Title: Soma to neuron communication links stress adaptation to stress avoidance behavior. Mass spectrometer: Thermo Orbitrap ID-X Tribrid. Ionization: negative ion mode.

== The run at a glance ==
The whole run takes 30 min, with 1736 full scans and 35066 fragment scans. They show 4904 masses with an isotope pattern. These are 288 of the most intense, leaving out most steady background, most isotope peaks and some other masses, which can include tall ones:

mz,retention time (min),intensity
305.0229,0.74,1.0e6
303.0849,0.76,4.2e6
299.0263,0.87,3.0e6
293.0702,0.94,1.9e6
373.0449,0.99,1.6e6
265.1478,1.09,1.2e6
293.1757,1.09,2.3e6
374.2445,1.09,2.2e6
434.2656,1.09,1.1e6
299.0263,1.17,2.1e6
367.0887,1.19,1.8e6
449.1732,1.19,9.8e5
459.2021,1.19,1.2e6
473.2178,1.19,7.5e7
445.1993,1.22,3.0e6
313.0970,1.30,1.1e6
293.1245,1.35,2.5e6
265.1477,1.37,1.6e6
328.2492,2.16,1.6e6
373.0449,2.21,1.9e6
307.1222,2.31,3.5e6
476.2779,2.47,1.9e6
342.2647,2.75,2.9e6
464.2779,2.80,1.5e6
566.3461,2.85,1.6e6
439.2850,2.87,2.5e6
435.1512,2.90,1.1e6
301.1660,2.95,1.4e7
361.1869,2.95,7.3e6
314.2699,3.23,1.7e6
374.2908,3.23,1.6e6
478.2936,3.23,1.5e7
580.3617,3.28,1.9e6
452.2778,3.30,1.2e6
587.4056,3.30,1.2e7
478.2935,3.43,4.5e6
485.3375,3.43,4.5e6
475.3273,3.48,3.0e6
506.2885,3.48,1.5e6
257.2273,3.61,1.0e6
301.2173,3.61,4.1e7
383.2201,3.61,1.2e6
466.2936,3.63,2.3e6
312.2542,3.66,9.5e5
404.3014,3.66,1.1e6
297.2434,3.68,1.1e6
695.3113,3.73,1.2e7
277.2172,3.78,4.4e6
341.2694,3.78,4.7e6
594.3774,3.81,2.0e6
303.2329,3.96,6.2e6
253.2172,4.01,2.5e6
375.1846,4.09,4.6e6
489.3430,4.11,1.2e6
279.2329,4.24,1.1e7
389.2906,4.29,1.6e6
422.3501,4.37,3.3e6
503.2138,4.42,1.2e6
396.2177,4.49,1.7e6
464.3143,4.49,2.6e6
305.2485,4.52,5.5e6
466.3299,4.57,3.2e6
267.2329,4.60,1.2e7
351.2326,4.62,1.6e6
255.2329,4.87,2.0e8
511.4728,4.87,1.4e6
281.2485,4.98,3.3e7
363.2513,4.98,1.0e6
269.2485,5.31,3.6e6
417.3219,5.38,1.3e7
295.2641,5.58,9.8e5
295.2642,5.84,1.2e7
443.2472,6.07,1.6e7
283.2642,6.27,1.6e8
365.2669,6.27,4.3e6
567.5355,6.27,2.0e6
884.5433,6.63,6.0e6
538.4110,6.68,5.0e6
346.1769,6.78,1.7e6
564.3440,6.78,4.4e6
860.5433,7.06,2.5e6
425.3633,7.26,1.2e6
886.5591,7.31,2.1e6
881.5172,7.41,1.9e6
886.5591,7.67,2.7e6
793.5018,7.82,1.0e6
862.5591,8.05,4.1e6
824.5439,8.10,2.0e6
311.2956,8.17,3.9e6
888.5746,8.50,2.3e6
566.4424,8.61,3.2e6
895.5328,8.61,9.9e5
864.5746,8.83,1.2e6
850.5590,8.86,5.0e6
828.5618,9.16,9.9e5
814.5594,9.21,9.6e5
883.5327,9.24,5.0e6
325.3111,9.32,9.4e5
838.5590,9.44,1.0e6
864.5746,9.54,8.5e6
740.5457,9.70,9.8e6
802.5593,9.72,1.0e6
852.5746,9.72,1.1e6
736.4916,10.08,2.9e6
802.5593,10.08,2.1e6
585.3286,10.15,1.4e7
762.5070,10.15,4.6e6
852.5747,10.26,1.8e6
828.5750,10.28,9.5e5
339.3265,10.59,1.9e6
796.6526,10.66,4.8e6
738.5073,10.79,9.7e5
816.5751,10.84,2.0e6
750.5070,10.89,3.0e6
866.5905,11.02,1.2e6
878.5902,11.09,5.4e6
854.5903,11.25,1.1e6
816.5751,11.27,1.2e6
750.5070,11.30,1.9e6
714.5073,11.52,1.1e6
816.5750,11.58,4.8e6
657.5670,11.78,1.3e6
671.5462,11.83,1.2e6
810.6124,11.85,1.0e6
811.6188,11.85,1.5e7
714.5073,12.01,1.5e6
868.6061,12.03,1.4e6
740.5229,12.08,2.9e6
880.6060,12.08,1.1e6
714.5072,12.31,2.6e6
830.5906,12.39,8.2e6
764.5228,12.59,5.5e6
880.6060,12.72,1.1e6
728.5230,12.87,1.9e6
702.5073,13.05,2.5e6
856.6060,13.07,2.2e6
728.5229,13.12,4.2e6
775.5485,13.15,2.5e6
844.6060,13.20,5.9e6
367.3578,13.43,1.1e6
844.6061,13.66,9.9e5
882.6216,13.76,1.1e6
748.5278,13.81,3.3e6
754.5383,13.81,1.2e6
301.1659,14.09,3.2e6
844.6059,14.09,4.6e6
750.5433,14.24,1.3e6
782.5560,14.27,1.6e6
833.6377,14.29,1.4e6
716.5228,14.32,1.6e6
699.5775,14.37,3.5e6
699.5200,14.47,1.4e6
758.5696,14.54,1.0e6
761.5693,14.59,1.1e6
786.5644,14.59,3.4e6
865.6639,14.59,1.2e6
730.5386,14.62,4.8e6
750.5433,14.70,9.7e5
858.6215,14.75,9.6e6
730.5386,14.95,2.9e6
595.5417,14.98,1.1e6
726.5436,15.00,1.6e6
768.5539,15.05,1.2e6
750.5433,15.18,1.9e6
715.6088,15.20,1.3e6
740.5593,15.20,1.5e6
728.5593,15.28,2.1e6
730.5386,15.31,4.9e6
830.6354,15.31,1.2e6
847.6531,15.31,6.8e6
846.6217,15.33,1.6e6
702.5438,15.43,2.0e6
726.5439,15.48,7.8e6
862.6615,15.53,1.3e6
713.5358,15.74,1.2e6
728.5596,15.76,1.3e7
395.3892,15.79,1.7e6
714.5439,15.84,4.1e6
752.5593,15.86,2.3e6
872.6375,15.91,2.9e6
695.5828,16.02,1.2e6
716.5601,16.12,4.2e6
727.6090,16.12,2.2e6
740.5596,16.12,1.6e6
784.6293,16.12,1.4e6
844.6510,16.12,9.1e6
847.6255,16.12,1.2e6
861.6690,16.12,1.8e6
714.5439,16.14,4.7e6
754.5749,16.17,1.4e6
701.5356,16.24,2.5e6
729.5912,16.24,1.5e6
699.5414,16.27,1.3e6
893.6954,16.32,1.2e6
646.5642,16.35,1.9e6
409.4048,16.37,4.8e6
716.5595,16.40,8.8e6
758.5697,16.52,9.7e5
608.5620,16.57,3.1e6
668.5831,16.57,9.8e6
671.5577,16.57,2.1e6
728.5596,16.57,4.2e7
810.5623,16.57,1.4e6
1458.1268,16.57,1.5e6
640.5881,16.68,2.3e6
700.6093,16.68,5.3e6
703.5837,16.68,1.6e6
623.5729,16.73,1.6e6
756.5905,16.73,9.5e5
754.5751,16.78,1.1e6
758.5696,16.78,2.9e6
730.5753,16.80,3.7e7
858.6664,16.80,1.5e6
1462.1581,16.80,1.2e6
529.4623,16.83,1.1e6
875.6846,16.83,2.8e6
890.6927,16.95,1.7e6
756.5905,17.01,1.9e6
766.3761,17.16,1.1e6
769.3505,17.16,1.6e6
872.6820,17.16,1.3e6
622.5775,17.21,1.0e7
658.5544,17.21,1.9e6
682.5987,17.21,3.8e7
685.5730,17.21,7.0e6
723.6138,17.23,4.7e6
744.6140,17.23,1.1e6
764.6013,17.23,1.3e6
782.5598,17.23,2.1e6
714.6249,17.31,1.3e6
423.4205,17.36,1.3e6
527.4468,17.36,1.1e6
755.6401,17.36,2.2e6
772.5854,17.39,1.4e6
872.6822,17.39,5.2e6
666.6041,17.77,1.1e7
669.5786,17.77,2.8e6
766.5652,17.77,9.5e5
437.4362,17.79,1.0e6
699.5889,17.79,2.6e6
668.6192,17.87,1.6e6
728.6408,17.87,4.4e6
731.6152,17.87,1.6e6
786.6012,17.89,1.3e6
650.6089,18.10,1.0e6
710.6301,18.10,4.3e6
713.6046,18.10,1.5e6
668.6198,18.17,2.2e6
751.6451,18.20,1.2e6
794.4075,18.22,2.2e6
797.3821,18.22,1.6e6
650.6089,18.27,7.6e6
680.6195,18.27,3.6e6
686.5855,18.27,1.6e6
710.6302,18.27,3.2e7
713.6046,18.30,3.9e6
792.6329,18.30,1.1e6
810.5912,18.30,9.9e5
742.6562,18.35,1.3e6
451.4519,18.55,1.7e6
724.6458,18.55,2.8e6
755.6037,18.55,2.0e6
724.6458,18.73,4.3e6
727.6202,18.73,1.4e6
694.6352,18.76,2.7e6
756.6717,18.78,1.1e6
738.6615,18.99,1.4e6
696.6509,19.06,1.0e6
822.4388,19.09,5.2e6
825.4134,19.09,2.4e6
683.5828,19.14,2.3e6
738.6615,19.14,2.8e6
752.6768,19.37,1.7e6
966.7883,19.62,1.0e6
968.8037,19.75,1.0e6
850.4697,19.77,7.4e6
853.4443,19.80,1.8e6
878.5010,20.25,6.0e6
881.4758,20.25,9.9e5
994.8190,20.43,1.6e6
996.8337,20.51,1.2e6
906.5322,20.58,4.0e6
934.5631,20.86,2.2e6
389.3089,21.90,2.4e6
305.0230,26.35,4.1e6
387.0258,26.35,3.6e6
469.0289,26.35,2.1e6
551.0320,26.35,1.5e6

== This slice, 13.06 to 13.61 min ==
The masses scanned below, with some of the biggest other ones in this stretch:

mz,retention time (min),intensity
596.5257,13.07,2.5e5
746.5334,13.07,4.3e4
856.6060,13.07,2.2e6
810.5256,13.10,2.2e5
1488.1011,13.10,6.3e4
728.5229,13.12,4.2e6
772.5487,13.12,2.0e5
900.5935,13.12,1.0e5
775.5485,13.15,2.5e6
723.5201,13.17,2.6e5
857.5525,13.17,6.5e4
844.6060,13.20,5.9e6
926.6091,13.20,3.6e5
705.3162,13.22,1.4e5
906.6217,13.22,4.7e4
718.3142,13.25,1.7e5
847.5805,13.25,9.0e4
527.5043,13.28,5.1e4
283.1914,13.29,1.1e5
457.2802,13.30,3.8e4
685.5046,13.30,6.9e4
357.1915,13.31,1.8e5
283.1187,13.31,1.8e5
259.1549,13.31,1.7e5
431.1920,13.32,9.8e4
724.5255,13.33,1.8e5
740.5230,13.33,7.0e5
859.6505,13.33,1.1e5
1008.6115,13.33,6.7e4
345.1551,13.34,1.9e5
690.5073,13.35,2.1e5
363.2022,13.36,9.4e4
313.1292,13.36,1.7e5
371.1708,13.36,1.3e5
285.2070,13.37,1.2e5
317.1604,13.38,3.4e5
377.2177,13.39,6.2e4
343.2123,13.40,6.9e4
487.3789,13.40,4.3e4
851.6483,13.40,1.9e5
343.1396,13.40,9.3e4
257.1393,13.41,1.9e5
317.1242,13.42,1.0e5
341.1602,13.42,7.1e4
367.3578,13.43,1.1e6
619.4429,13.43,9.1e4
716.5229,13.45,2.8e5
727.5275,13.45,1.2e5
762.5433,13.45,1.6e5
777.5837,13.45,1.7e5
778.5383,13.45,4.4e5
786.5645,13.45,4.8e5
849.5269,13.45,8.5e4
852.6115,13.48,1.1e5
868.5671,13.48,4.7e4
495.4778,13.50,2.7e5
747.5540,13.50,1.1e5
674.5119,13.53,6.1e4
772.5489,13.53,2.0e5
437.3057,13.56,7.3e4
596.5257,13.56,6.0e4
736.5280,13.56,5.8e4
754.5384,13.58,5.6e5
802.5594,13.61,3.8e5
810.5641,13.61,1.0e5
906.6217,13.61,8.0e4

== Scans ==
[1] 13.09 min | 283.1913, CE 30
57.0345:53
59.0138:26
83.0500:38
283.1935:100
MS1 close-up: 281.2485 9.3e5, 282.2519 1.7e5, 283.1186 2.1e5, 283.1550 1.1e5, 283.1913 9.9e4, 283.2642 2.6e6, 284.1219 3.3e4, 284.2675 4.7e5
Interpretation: Ion C16H27O4-, likely [M-H]- of C16H28O4; structure open. Confidence 0.87. The spectrum may be mixed.
Assigned peaks:
57.0345 C3H5O-
59.0138 C2H3O2-
83.0500 C5H7O-
283.1935 C16H27O4- precursor

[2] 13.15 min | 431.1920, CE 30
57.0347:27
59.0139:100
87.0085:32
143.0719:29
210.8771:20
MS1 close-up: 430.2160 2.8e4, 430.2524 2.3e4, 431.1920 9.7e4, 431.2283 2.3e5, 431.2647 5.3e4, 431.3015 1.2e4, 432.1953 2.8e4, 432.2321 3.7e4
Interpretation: Composition C20H31O10-; not identified further. Confidence 0.96.
Assigned peaks:
57.0347 C3H5O-
59.0139 C2H3O2-
87.0085 C3H3O3-
143.0719 C7H11O3-

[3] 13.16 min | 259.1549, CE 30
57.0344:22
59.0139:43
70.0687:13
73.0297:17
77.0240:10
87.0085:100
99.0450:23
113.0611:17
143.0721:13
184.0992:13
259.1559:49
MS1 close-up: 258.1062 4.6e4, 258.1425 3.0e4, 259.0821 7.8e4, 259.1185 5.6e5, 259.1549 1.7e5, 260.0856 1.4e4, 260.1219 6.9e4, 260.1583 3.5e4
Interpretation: Composition C13H23O5-; not identified further. Confidence 1.00.
Assigned peaks:
57.0344 C3H5O-
59.0139 C2H3O2-
73.0297 C3H5O2-
77.0240 C2H5O3-
87.0085 C3H3O3-
99.0450 C5H7O2-
113.0611 C6H9O2-
143.0721 C7H11O3-
259.1559 C13H23O5- precursor

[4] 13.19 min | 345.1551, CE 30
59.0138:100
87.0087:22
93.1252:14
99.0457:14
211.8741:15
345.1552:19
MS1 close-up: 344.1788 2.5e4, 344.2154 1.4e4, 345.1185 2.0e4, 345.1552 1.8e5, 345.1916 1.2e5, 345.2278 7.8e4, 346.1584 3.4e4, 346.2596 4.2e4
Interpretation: Composition C16H25O8-; not identified further. Confidence 0.91.
Assigned peaks:
59.0138 C2H3O2-
87.0087 C3H3O3-
99.0457 C5H7O2-
345.1552 C16H25O8- precursor

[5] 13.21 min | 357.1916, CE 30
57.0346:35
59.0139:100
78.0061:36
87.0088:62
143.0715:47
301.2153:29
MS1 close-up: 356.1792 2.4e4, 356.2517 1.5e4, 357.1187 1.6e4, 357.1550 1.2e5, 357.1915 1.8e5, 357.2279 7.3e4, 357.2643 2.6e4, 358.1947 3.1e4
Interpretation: Composition C18H29O7-; not identified further. Confidence 0.99.
Assigned peaks:
57.0346 C3H5O-
59.0139 C2H3O2-
87.0088 C3H3O3-
143.0715 C7H11O3-

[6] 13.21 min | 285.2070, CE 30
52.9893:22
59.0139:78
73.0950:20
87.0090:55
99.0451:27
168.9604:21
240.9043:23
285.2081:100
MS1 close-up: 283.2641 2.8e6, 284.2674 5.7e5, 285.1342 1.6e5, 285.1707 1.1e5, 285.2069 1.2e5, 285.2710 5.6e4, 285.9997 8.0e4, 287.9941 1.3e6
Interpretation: Composition C16H29O4-; not identified further. Confidence 0.99.
Assigned peaks:
59.0139 C2H3O2-
87.0090 C3H3O3-
99.0451 C5H7O2-
285.2081 C16H29O4- precursor

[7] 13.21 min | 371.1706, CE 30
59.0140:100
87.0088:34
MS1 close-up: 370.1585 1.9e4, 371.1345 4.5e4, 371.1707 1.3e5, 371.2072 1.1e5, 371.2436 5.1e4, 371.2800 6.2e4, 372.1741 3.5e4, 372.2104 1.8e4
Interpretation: Composition C18H27O8-; not identified further. Confidence 0.99.
Assigned peaks:
59.0140 C2H3O2-
87.0088 C3H3O3-

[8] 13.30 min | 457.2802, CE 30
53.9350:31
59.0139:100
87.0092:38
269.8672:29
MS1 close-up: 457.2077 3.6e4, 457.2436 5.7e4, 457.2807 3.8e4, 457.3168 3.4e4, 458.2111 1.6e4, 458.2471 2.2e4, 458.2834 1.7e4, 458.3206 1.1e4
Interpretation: Composition C24H41O8-; not identified further. Confidence 0.96.
Assigned peaks:
59.0139 C2H3O2-
87.0092 C3H3O3-

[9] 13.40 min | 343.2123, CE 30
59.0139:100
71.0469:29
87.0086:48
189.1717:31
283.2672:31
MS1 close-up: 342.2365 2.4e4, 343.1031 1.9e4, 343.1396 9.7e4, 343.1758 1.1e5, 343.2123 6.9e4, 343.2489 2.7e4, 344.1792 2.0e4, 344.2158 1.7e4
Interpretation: Composition C18H31O6-; not identified further. Confidence 0.95.
Assigned peaks:
59.0139 C2H3O2-
87.0086 C3H3O3-

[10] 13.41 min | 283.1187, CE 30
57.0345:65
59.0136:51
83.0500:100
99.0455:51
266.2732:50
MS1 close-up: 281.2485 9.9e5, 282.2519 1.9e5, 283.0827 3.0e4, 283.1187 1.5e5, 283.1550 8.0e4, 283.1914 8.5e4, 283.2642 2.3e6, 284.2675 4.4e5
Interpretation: Composition C14H19O6-; not identified further. Confidence 0.91.
Assigned peaks:
57.0345 C3H5O-
59.0136 C2H3O2-
83.0500 C5H7O-
99.0455 C5H7O2-

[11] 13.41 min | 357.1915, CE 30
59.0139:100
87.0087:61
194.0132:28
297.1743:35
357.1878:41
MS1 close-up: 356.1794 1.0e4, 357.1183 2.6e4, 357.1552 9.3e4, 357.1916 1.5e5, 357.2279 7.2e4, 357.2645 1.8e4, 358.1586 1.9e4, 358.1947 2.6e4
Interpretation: Composition C18H29O7-; not identified further. Confidence 0.97.
Assigned peaks:
59.0139 C2H3O2-
87.0087 C3H3O3-
357.1878 C18H29O7- precursor

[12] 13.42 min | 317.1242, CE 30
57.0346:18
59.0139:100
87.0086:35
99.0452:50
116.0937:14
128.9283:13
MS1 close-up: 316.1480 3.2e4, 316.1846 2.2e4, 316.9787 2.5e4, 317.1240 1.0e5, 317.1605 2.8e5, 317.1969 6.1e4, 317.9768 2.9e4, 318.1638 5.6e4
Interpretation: Composition C14H21O8-; not identified further. Confidence 0.95.
Assigned peaks:
57.0346 C3H5O-
59.0139 C2H3O2-
87.0086 C3H3O3-
99.0452 C5H7O2-

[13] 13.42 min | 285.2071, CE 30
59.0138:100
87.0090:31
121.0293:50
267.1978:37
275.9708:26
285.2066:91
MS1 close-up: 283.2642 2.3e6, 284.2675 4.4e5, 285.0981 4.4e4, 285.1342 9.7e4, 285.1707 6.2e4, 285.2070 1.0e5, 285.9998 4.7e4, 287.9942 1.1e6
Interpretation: Composition C16H29O4-; not identified further. Confidence 1.00.
Assigned peaks:
59.0138 C2H3O2-
87.0090 C3H3O3-
121.0293 C7H5O2-
285.2066 C16H29O4- precursor

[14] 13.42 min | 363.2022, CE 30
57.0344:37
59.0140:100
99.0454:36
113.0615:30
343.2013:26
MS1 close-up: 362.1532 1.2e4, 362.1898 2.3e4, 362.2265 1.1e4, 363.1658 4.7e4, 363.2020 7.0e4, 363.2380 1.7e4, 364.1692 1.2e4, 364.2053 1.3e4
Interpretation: Composition C17H31O8-; not identified further. Confidence 0.94.
Assigned peaks:
57.0344 C3H5O-
59.0140 C2H3O2-
99.0454 C5H7O2-
113.0615 C6H9O2-

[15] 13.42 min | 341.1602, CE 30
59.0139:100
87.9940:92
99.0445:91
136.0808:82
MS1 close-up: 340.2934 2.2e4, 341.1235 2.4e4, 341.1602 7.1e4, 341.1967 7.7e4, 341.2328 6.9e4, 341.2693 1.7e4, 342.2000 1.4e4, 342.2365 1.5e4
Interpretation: Composition C17H25O7-; not identified further. Confidence 0.93.
Assigned peaks:
59.0139 C2H3O2-
99.0445 C5H7O2-

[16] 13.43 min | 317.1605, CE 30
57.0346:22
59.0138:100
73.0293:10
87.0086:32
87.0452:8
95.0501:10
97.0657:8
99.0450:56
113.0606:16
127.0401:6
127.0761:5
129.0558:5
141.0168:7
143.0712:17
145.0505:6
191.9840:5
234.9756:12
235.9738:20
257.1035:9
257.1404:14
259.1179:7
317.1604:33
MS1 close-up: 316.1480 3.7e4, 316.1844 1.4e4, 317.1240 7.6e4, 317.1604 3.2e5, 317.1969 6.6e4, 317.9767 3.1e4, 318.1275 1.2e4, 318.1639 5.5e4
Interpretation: Composition C15H25O7-; not identified further. Confidence 0.97.
Assigned peaks:
57.0346 C3H5O-
59.0138 C2H3O2-
73.0293 C3H5O2-
87.0086 C3H3O3-
87.0452 C4H7O2-
95.0501 C6H7O-
97.0657 C6H9O-
99.0450 C5H7O2-
113.0606 C6H9O2-
127.0401 C6H7O3-
127.0761 C7H11O2-
129.0558 C6H9O3-
143.0712 C7H11O3-
145.0505 C6H9O4-
257.1035 C12H17O6- (C3H8O lost)
257.1404 C13H21O5- (C2H4O2 lost)
259.1179 C12H19O6- (C3H6O lost)
317.1604 C15H25O7- precursor

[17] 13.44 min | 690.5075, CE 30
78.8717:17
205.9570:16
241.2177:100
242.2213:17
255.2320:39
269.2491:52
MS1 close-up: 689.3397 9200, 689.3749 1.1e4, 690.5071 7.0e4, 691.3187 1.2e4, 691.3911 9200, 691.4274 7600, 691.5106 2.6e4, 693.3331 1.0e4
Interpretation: Lipid PE 32:0 (C37H74NO8P, [M-H]-); chains and positions are not fixed. Confidence 0.92.
Assigned peaks:
241.2177 C15H29O2-
255.2320 C16H31O2-
269.2491 C17H33O2-

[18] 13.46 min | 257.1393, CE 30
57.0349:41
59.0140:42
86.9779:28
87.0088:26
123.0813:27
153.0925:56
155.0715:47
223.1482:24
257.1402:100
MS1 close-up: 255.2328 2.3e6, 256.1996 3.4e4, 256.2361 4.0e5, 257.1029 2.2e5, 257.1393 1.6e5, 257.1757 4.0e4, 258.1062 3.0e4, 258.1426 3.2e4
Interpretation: Composition C13H21O5-; not identified further. Confidence 0.97.
Assigned peaks:
57.0349 C3H5O-
59.0140 C2H3O2-
87.0088 C3H3O3-
123.0813 C8H11O-
153.0925 C9H13O2-
155.0715 C8H11O3-
257.1402 C13H21O5- precursor

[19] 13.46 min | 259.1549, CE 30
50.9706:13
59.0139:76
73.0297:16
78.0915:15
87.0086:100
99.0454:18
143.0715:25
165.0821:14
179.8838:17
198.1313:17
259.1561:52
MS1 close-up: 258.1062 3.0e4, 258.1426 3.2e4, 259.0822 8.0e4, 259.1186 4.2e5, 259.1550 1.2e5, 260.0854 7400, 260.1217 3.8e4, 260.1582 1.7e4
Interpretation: Composition C13H23O5-; not identified further. Confidence 1.00.
Assigned peaks:
59.0139 C2H3O2-
73.0297 C3H5O2-
87.0086 C3H3O3-
99.0454 C5H7O2-
143.0715 C7H11O3-
259.1561 C13H23O5- precursor

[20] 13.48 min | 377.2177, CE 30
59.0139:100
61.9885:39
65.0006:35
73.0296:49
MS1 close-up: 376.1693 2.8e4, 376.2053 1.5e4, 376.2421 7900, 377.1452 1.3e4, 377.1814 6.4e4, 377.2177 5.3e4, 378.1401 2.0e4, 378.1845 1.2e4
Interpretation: Composition C18H33O8-; not identified further. Confidence 0.92.
Assigned peaks:
59.0139 C2H3O2-
73.0296 C3H5O2-

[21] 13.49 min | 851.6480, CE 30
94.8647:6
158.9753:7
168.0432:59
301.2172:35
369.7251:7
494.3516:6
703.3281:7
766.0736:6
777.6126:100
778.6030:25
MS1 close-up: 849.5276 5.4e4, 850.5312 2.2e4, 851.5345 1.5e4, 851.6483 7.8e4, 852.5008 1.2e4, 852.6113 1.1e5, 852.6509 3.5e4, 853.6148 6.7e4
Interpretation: Ion C45H92N2O10P-, likely [M+CH3COO]- of C43H89N2O8P; structure open. Confidence 0.87.
Assigned peaks:
168.0432 C4H11NO4P-
301.2172 C20H29O2-
777.6126 C42H86N2O8P- (C3H6O2 lost)

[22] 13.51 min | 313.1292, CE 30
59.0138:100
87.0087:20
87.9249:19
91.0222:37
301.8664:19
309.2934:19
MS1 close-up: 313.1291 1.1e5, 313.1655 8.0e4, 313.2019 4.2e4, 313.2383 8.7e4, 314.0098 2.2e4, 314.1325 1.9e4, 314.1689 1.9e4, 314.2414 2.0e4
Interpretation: Ion formula probably C15H21O7-. A better scan would help confirm this. Confidence 0.83. The spectrum may be mixed.
Assigned peaks:
59.0138 C2H3O2-
87.0087 C3H3O3-

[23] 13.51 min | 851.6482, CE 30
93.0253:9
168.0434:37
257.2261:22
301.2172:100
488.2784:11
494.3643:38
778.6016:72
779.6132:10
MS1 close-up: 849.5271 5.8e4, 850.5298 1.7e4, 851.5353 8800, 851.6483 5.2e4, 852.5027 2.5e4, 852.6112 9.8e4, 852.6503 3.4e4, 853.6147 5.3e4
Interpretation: Ion C45H92N2O10P-, likely [M+CH3COO]- of C43H89N2O8P; structure open. Confidence 0.88. Likely class: Sphingolipids. A better scan would help confirm this.
Assigned peaks:
168.0434 C4H11NO4P-
301.2172 C20H29O2-
778.6016 C45H83N2O6P-•

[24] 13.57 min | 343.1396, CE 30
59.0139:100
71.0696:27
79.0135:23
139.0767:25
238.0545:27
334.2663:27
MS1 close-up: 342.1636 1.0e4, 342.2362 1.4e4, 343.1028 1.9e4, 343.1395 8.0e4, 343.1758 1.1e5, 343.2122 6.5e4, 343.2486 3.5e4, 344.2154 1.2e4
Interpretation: Composition C16H23O8-; not identified further. A better scan would help confirm this. Confidence 0.95. The spectrum may be mixed.
Assigned peaks:
59.0139 C2H3O2-
139.0767 C8H11O2-

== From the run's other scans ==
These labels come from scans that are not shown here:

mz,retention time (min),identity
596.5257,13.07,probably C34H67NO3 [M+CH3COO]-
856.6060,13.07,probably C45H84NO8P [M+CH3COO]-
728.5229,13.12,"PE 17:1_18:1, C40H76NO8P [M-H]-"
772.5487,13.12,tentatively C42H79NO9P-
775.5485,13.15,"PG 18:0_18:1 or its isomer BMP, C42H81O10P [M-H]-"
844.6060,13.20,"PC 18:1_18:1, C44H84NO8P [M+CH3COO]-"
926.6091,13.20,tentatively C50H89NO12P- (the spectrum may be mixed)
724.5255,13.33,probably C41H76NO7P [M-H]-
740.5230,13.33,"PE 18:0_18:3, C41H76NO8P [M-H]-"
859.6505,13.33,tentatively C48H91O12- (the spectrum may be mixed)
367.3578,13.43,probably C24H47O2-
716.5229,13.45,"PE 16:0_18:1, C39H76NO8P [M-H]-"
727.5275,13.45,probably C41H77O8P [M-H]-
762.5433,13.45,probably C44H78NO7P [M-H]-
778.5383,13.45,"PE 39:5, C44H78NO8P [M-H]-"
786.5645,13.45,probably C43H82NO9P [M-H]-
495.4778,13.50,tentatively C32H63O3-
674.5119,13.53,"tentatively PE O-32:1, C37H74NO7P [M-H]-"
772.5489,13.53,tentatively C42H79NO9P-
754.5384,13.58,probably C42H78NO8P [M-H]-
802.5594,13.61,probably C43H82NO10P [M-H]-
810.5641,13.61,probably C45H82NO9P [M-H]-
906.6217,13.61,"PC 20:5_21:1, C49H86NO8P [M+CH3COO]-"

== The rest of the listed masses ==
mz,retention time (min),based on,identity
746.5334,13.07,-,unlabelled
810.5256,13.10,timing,probably [M-H+CH3COONa]- of the molecule that gives 728.5229 (PE 17:1_18:1)
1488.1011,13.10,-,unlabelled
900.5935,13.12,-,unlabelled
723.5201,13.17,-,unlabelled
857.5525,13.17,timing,probably [M-H+CH3COONa]- of the molecule that gives 775.5485 (PG 18:0_18:1 or its isomer BMP)
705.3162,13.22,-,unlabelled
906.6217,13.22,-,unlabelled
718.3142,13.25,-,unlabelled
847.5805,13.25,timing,probably [M+NO3]- of the molecule that gives 844.6060 (PC 18:1_18:1)
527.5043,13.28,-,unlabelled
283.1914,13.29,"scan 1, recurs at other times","probably C16H28O4 [M-H]- (the spectrum may be mixed) (perhaps background, or a peak's tail)"
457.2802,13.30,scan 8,C24H41O8-
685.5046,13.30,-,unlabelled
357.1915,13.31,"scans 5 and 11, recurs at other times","C18H29O7- (perhaps background, or a peak's tail)"
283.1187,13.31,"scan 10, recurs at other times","C14H19O6- (perhaps background, or a peak's tail)"
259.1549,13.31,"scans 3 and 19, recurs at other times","C13H23O5- (perhaps background, or a peak's tail)"
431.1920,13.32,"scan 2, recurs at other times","C20H31O10- (perhaps background, or a peak's tail)"
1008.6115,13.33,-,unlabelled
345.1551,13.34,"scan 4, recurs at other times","C16H25O8- (perhaps background, or a peak's tail)"
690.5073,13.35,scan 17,"PE 32:0, C37H74NO8P [M-H]-"
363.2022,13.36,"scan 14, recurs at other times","C17H31O8- (perhaps background, or a peak's tail)"
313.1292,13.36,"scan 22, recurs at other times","tentatively C15H21O7- (the spectrum may be mixed) (perhaps background, or a peak's tail)"
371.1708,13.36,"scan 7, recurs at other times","C18H27O8- (perhaps background, or a peak's tail)"
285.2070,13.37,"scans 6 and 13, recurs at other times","C16H29O4- (perhaps background, or a peak's tail)"
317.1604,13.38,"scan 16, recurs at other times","C15H25O7- (perhaps background, or a peak's tail)"
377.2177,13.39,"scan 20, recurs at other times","C18H33O8- (perhaps background, or a peak's tail)"
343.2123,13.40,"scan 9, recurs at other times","C18H31O6- (perhaps background, or a peak's tail)"
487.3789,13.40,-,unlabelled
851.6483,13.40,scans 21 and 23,probably C43H89N2O8P [M+CH3COO]-
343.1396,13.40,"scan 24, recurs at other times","probably C16H23O8- (the spectrum may be mixed) (perhaps background, or a peak's tail)"
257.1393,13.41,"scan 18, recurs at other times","C13H21O5- (perhaps background, or a peak's tail)"
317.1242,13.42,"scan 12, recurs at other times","C14H21O8- (perhaps background, or a peak's tail)"
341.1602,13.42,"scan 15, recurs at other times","C17H25O7- (perhaps background, or a peak's tail)"
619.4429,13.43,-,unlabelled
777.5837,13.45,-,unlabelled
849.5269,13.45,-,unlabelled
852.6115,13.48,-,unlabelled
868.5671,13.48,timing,probably [M-H+CH3COONa]- of the molecule that gives 786.5645 (C43H82NO9P)
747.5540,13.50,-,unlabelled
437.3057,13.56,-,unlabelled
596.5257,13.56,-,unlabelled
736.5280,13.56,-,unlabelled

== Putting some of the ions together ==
- At 13.12 min, 2 masses probably come from one molecule, PE 17:1_18:1 (C40H76NO8P): 728.5229 [M-H]- and 810.5256 [M-H+CH3COONa]-.
- At 13.15 min, 2 masses probably come from one molecule, PG 18:0_18:1 or its isomer BMP (C42H81O10P): 775.5485 [M-H]- and 857.5525 [M-H+CH3COONa]-.
- At 13.20 min, 2 masses probably come from one molecule, PC 18:1_18:1 (C44H84NO8P): 844.6060 [M+CH3COO]- and 847.5805 [M+NO3]-.
- At 13.45 min, 2 masses probably come from one molecule, C43H82NO9P: 786.5645 [M-H]- and 868.5671 [M-H+CH3COONa]-.